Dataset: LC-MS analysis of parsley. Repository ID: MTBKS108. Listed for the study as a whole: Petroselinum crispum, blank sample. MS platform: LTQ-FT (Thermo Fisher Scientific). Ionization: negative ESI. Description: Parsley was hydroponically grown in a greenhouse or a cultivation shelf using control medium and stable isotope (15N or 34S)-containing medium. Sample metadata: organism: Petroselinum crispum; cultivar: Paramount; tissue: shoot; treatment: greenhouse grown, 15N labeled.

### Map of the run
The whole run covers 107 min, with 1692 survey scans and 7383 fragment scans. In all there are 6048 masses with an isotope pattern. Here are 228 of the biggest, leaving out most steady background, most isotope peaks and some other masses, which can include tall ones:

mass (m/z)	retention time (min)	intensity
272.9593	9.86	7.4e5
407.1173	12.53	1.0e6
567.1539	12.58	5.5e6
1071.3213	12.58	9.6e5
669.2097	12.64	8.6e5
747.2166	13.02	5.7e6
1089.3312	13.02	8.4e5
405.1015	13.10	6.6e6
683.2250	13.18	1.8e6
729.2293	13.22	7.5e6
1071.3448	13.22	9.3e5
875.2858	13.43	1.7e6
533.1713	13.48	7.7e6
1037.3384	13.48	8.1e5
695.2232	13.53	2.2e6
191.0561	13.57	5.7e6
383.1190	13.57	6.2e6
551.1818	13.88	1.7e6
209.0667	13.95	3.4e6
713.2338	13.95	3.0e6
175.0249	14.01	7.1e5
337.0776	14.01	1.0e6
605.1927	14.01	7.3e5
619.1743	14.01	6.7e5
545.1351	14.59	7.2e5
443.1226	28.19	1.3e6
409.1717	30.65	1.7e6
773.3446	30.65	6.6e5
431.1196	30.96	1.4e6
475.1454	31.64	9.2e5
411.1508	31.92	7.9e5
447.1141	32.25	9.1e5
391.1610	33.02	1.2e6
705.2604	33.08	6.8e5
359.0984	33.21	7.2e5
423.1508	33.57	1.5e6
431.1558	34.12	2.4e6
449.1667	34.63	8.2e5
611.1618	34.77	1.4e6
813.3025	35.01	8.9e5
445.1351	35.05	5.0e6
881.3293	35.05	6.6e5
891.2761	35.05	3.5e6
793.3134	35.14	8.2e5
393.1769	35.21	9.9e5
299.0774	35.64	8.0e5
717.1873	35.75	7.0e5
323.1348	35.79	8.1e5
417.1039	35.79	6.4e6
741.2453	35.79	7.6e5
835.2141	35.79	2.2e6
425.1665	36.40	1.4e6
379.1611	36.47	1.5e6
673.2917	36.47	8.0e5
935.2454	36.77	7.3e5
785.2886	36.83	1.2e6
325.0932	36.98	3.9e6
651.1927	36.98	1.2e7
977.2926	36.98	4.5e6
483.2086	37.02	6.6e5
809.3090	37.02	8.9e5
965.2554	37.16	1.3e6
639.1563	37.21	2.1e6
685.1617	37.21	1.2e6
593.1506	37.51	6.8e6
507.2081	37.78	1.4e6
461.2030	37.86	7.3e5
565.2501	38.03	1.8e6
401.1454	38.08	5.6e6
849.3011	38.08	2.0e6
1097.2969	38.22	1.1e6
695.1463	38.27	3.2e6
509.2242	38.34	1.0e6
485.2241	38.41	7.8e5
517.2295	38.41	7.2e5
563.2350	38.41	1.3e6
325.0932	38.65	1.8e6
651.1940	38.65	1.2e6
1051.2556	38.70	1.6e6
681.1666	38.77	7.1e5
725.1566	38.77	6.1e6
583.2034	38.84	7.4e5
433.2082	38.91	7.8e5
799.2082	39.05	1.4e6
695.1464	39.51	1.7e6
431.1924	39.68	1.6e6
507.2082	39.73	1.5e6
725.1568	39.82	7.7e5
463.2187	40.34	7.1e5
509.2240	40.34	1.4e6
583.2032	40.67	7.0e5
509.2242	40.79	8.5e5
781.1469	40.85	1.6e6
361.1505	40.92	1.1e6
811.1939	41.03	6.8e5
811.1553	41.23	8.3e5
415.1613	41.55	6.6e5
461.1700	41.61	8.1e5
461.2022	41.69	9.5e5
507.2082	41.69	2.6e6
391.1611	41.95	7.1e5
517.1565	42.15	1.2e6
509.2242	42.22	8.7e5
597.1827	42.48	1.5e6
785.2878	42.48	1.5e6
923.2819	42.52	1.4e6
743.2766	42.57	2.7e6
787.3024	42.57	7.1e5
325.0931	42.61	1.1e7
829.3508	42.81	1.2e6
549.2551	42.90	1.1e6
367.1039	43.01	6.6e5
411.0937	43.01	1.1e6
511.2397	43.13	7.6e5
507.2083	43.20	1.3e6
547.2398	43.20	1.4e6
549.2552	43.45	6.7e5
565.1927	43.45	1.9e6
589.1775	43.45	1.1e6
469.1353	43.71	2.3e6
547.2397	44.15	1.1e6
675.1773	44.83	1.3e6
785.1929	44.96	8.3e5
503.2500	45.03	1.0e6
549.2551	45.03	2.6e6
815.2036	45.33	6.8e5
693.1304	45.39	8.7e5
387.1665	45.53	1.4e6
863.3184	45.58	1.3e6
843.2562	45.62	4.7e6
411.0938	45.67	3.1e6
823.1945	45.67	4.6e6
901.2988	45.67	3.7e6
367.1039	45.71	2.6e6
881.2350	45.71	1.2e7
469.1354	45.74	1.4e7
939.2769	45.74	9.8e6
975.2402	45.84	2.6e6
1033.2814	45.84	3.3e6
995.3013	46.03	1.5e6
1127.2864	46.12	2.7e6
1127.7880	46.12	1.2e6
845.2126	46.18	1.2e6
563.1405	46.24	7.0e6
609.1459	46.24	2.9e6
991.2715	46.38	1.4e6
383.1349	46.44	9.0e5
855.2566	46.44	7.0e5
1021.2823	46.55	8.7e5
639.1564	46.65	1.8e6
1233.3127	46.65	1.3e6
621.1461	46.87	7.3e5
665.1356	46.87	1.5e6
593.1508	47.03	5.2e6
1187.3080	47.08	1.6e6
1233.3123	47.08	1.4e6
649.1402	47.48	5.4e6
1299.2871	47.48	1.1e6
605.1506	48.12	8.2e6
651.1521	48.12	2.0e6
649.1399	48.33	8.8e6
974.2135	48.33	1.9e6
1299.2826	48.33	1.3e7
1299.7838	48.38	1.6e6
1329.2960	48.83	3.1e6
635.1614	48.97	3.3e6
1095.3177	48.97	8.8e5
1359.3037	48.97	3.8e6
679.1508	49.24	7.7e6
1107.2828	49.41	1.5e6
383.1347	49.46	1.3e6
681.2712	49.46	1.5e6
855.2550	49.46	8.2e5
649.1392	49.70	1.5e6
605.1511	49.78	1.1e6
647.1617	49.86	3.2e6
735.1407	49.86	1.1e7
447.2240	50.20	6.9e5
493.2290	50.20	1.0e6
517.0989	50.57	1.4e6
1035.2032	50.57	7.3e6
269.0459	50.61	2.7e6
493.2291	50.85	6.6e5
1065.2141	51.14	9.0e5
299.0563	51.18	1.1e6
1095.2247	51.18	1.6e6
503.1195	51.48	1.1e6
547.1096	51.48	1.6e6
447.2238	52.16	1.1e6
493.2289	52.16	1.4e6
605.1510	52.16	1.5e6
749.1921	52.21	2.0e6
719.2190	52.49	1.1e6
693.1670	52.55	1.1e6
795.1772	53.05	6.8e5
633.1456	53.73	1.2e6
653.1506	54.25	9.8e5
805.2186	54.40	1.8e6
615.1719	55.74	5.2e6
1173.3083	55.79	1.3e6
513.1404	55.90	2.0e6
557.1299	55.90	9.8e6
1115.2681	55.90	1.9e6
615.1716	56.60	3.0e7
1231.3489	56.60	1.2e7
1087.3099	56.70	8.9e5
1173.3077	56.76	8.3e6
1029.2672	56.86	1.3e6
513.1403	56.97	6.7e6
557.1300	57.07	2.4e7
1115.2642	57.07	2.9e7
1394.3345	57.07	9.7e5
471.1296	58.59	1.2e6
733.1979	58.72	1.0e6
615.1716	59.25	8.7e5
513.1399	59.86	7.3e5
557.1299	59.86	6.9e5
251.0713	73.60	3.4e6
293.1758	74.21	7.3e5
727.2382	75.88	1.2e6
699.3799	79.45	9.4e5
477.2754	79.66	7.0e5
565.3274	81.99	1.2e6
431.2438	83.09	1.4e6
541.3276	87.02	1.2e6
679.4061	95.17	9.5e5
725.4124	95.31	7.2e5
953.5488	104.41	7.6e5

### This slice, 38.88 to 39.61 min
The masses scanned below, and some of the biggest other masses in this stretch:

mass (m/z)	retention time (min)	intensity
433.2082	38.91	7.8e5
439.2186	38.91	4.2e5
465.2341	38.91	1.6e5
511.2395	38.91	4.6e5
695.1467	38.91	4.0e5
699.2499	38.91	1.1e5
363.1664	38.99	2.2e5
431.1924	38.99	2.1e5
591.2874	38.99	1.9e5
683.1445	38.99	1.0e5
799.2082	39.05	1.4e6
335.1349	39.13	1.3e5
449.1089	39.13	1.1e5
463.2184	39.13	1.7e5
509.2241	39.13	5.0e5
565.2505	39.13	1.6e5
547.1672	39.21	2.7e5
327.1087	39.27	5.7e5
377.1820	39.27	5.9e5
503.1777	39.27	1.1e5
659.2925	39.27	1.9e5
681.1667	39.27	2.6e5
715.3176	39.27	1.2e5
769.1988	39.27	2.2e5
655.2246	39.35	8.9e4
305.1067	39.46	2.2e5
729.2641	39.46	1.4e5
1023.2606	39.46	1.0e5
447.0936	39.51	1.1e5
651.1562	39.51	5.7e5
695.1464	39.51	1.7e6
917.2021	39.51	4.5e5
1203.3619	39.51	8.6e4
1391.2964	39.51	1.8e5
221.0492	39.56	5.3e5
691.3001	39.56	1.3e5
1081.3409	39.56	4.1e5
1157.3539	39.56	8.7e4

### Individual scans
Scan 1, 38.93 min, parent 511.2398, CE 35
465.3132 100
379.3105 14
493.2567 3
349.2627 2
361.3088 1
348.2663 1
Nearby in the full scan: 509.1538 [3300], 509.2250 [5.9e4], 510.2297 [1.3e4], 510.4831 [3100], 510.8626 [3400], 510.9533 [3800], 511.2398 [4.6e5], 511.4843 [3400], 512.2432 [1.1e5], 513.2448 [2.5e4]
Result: Ion formula C22H39O13-; adduct and structure open. This scan alone may not settle the call. Much of the strong signal is not assigned to this ion.

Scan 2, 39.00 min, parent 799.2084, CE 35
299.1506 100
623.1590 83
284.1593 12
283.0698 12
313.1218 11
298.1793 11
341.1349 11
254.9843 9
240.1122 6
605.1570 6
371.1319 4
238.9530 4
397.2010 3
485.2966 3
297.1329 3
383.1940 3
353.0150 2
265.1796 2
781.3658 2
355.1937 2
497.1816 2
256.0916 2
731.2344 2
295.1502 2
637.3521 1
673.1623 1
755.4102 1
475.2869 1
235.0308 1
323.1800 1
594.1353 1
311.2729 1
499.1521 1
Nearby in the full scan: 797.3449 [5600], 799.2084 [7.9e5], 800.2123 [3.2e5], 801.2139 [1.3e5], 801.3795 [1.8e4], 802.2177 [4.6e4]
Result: Tentatively isoscoparin 2''-[6-(E)-feruloylglucoside], COc1cc(C=CC(=O)OCC2OC(OC3C(c4c(O)cc5oc(-c6ccc(O)c(OC)c6)cc(=O)c5c4O)OC(CO)C(O)C3O)C(O)C(O)C2O)ccc1O or a related isomer (C38H40O19, [M-H]-). Estimated probability 0.57. Class: Flavonoids.
Peaks:
- 341.1349 C27H17-
- 299.1506 C15H23O6-
- 298.1793 C16H26O5-•
Candidates for C38H40O19 [M-H]-, with the chance of each:
- isoscoparin 2''-[6-(E)-feruloylglucoside], COc1cc(C=CC(=O)OCC2OC(OC3C(c4c(O)cc5oc(-c6ccc(O)c(OC)c6)cc(=O)c5c4O)OC(CO)C(O)C3O)C(O)C(O)C2O)ccc1O, p=0.13
- COc1cc(C=CC(=O)OCC2OC(Oc3c(-c4ccc(O)c(OC)c4)oc4cc(O)cc(O)c4c3=O)C(OC3OC(C)C(O)C(O)C3O)C(O)C2O)ccc1O, p=0.10
- CCC1OC(Oc2c(-c3ccc(O)c(O)c3)oc3cc(O)cc(O)c3c2=O)C(OC2OC(COC(=O)C=Cc3ccc(O)c(OC)c3)C(O)C(O)C2O)C(O)C1O, p=0.09
- COc1cc(C=CC(=O)OCC2OC(OC3C(Oc4c(-c5ccc(O)c(O)c5)oc5cc(C)cc(O)c5c4=O)OC(CO)C(O)C3O)C(O)C(O)C2O)ccc1O, p=0.06
- Isorhamnetin 3-(3'''-ferulylrobinobioside), COc1cc(C=CC(=O)OC2C(O)C(C)OC(OCC3OC(Oc4c(-c5ccc(O)c(OC)c5)oc5cc(O)cc(O)c5c4=O)C(O)C(O)C3O)C2O)ccc1O, p=0.04
- something else, p=0.58

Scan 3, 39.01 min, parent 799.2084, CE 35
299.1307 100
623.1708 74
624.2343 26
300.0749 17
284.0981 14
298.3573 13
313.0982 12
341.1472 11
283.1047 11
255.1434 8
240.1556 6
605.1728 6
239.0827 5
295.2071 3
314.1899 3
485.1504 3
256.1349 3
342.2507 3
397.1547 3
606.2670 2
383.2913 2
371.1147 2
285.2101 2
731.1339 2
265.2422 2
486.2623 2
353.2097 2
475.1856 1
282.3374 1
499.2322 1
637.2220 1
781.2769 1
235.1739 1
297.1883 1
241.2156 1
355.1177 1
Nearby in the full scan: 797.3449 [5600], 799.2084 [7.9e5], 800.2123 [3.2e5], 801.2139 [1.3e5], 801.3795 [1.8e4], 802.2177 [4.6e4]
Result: Best ion formula, uncertain: C38H39O19-. This scan alone may not settle the call.

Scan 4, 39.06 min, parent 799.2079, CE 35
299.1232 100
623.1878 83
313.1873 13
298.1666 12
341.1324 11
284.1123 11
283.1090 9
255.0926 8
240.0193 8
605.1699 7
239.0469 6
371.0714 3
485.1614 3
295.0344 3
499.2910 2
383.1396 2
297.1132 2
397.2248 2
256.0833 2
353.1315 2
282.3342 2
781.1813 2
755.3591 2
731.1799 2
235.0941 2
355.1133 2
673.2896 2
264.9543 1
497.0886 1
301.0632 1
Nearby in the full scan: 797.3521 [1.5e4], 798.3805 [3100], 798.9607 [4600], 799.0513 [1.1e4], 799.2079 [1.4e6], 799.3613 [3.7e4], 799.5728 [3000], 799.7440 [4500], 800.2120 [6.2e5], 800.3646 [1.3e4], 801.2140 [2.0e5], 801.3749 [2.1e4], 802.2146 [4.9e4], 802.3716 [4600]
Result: Best ion formula, uncertain: C38H39O19-. This scan alone may not settle the call.

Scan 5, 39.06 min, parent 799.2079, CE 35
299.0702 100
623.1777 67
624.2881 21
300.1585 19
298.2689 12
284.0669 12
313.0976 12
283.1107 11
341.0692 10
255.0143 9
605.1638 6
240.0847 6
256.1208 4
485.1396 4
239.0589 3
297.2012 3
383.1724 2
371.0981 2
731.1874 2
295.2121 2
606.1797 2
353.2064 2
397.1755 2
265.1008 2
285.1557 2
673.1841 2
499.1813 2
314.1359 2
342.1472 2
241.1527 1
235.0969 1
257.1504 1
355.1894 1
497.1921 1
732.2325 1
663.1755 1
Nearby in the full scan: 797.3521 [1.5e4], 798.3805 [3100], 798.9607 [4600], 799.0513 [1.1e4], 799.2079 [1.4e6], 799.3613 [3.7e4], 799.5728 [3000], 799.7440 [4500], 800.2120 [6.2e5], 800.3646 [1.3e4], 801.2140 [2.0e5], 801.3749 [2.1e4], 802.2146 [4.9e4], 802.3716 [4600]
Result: Tentatively isoscoparin 2''-[6-(E)-feruloylglucoside], COc1cc(C=CC(=O)OCC2OC(OC3C(c4c(O)cc5oc(-c6ccc(O)c(OC)c6)cc(=O)c5c4O)OC(CO)C(O)C3O)C(O)C(O)C2O)ccc1O or a related isomer (C38H40O19, [M-H]-). This scan alone may not settle the call. Estimated probability 0.53.
Peaks:
- 623.1777 C32H31O13-
- 605.1638 C32H29O12-
- 300.1585 C15H24O6-•
- 299.0702 C20H11O3-
- 255.0143 C10H7O8-
Candidates for C38H40O19 [M-H]-, with the chance of each:
- isoscoparin 2''-[6-(E)-feruloylglucoside], COc1cc(C=CC(=O)OCC2OC(OC3C(c4c(O)cc5oc(-c6ccc(O)c(OC)c6)cc(=O)c5c4O)OC(CO)C(O)C3O)C(O)C(O)C2O)ccc1O, p=0.09
- COc1cc(C=CC(=O)OCC2OC(Oc3c(-c4ccc(O)c(OC)c4)oc4cc(O)cc(O)c4c3=O)C(OC3OC(C)C(O)C(O)C3O)C(O)C2O)ccc1O, p=0.08
- CCC1OC(Oc2c(-c3ccc(O)c(O)c3)oc3cc(O)cc(O)c3c2=O)C(OC2OC(COC(=O)C=Cc3ccc(O)c(OC)c3)C(O)C(O)C2O)C(O)C1O, p=0.06
- COc1cc(C=CC(=O)OCC2OC(OC3C(Oc4c(-c5ccc(O)c(O)c5)oc5cc(C)cc(O)c5c4=O)OC(CO)C(O)C3O)C(O)C(O)C2O)ccc1O, p=0.04
- Isorhamnetin 3-(3'''-ferulylrobinobioside), COc1cc(C=CC(=O)OC2C(O)C(C)OC(OCC3OC(Oc4c(-c5ccc(O)c(OC)c5)oc5cc(O)cc(O)c5c4=O)C(O)C(O)C3O)C2O)ccc1O, p=0.03
- something else, p=0.70

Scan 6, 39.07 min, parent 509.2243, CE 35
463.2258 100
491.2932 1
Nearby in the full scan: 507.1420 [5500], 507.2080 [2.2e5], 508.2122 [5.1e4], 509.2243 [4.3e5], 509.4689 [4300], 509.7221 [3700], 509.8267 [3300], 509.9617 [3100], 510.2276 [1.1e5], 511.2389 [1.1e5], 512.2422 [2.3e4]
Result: Best ion formula, uncertain: C22H37O13-. This scan alone may not settle the call.

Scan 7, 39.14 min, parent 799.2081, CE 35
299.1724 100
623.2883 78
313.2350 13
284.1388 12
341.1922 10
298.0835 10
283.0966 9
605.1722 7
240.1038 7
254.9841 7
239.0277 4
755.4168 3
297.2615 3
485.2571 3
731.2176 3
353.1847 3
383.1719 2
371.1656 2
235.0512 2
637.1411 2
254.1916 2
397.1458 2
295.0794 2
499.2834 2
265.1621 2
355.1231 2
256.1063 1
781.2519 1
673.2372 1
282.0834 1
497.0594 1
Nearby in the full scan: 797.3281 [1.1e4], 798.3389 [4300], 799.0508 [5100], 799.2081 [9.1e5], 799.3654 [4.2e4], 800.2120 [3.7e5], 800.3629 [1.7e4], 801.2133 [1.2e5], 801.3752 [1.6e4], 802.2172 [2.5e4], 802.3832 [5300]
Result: Best ion formula, uncertain: C38H39O19-. This scan alone may not settle the call.

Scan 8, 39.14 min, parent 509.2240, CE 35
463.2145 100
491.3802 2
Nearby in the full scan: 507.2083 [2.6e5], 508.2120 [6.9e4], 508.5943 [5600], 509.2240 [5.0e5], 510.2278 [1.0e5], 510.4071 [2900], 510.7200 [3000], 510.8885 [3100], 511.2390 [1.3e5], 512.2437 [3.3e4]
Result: Best ion formula, uncertain: C22H37O13-. This scan alone may not settle the call.

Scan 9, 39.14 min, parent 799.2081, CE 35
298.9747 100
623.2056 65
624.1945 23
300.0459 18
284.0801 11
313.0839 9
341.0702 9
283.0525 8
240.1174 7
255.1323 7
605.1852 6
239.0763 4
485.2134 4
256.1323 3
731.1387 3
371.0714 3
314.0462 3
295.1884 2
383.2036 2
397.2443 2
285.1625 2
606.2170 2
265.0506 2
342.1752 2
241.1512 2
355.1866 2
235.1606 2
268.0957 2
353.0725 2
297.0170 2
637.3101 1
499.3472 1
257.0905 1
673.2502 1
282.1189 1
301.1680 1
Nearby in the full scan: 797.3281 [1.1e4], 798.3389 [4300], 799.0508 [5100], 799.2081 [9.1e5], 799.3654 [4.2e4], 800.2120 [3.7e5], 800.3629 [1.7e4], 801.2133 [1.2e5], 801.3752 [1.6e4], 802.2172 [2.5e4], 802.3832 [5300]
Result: Best ion formula, uncertain: C38H39O19-. This scan alone may not settle the call.

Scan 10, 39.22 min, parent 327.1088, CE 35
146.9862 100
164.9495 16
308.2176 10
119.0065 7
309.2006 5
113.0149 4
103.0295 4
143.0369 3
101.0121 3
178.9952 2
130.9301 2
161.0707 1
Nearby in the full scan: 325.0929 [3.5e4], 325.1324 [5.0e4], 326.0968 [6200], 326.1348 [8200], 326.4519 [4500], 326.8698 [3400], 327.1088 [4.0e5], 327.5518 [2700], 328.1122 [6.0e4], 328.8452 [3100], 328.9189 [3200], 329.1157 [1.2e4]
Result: Best ion formula, uncertain: C15H19O8-. This scan alone may not settle the call. Much of the strong signal is not assigned to this ion.

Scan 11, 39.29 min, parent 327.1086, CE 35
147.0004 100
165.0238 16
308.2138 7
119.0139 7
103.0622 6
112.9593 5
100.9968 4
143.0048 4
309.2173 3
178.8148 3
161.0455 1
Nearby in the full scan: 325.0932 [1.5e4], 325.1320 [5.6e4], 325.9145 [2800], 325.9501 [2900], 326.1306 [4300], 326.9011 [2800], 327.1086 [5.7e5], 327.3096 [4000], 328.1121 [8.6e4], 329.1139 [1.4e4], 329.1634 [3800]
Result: Best ion formula, uncertain: C15H19O8-. This scan alone may not settle the call. Much of the strong signal is not assigned to this ion.

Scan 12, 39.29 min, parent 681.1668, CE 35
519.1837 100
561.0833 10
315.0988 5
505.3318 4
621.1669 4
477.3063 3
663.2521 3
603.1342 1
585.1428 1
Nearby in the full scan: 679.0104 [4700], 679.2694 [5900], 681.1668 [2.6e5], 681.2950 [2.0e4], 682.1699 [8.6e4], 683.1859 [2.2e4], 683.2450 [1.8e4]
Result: Best ion formula, uncertain: C30H33O18-. This scan alone may not settle the call.

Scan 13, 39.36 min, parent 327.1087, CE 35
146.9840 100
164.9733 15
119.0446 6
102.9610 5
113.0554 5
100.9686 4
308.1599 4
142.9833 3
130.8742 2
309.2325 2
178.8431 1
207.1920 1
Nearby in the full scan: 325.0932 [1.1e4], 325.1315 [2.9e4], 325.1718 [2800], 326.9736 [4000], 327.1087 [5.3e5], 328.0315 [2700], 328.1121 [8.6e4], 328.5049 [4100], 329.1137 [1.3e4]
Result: Best ion formula, uncertain: C15H19O8-. This scan alone may not settle the call. Much of the strong signal is not assigned to this ion.

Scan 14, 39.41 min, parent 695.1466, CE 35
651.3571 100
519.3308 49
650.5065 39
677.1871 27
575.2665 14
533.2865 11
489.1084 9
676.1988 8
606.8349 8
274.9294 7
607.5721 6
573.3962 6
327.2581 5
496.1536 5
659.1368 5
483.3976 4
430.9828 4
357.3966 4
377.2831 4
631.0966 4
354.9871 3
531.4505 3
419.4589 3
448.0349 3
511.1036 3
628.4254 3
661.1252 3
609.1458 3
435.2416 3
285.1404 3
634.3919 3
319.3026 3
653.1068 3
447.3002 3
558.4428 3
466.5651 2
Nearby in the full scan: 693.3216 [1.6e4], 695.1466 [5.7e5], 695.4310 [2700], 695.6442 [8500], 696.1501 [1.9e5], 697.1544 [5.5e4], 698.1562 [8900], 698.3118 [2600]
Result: Best ion formula, uncertain: C30H31O19-. Much of the strong signal is not assigned to this ion.

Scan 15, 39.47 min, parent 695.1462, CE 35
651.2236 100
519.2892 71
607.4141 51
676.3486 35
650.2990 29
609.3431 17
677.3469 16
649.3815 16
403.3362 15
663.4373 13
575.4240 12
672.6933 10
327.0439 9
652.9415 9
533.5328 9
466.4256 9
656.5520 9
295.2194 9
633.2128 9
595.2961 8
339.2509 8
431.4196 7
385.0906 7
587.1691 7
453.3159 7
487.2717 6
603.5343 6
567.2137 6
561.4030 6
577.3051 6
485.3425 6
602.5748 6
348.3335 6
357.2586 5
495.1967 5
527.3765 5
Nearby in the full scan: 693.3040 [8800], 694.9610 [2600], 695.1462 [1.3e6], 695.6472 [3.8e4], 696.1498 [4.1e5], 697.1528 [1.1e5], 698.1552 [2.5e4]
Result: Best ion formula, uncertain: C30H31O19-. Much of the strong signal is not assigned to this ion.

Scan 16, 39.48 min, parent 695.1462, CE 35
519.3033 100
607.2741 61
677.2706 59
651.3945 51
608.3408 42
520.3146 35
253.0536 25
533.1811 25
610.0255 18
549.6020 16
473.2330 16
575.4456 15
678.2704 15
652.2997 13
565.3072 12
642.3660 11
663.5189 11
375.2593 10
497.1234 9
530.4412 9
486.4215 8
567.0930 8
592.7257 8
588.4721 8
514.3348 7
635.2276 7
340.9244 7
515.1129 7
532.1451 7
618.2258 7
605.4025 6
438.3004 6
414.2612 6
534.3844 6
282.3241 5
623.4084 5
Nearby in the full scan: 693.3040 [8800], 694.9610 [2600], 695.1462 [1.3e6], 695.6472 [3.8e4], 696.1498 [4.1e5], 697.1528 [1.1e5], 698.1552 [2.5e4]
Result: Best ion formula, uncertain: C30H31O19-. Much of the strong signal is not assigned to this ion.

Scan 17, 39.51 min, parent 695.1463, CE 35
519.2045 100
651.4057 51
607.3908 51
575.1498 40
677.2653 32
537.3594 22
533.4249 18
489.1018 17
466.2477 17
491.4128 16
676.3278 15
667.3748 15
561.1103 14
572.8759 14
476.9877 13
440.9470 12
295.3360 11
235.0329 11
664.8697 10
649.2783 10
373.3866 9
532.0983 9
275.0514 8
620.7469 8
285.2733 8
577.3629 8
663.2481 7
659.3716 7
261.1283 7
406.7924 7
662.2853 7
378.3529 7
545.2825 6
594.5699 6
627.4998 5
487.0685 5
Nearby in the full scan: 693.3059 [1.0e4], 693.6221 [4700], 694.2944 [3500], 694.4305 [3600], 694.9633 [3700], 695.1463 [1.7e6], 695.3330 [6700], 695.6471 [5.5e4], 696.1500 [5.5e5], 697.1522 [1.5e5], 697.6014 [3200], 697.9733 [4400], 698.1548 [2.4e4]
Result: Best ion formula, uncertain: C30H31O19-. This scan alone may not settle the call. Much of the strong signal is not assigned to this ion.

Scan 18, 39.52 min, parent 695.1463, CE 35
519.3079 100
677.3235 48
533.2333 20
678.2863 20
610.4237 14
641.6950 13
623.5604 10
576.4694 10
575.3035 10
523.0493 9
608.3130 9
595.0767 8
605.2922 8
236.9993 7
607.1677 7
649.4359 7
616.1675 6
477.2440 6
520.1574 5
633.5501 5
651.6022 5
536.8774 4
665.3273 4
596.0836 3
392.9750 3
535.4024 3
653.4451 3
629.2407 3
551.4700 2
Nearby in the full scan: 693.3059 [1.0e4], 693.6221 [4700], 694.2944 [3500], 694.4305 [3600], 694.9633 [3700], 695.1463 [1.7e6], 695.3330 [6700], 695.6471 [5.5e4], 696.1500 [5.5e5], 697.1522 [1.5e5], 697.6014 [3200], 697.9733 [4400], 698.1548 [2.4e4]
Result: Best ion formula, uncertain: C30H31O19-. This scan alone may not settle the call. Much of the strong signal is not assigned to this ion.

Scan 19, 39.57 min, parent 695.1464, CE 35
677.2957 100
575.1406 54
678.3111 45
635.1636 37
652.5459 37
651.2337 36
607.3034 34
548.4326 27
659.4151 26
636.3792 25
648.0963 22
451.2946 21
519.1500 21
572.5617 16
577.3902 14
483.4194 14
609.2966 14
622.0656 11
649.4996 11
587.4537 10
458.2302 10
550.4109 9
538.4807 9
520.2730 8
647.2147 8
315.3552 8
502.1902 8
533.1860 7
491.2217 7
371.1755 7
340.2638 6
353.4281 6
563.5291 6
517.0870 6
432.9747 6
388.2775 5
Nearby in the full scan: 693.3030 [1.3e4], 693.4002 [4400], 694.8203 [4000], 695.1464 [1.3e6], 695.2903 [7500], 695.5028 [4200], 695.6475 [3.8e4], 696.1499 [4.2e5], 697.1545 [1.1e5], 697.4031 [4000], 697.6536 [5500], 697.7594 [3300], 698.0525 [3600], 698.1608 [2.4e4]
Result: Best ion formula, uncertain: C30H31O19-. Much of the strong signal is not assigned to this ion.

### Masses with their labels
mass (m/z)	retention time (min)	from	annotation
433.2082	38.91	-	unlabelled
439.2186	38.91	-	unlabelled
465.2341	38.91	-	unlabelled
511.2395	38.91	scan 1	probably C22H39O13- (the spectrum may be mixed)
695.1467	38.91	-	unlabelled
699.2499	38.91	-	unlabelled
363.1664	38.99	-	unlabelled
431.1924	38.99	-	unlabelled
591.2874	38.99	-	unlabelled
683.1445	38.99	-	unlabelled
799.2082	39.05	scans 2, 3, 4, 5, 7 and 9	tentatively isoscoparin 2''-[6-(E)-feruloylglucoside] or an isomer, C38H40O19 [M-H]-
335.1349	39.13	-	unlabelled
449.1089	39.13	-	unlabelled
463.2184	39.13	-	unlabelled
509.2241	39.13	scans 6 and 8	tentatively C22H37O13-
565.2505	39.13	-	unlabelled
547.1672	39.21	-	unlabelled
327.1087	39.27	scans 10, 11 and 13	tentatively C15H19O8- (the spectrum may be mixed)
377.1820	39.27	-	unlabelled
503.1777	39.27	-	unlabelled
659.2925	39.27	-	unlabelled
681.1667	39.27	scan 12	tentatively C30H33O18-
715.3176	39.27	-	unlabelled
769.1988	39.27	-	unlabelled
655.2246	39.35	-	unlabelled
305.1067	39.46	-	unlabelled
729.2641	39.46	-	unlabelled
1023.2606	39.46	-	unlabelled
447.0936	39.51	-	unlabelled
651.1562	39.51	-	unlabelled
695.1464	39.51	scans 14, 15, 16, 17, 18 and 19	tentatively C30H31O19- (the spectrum may be mixed)
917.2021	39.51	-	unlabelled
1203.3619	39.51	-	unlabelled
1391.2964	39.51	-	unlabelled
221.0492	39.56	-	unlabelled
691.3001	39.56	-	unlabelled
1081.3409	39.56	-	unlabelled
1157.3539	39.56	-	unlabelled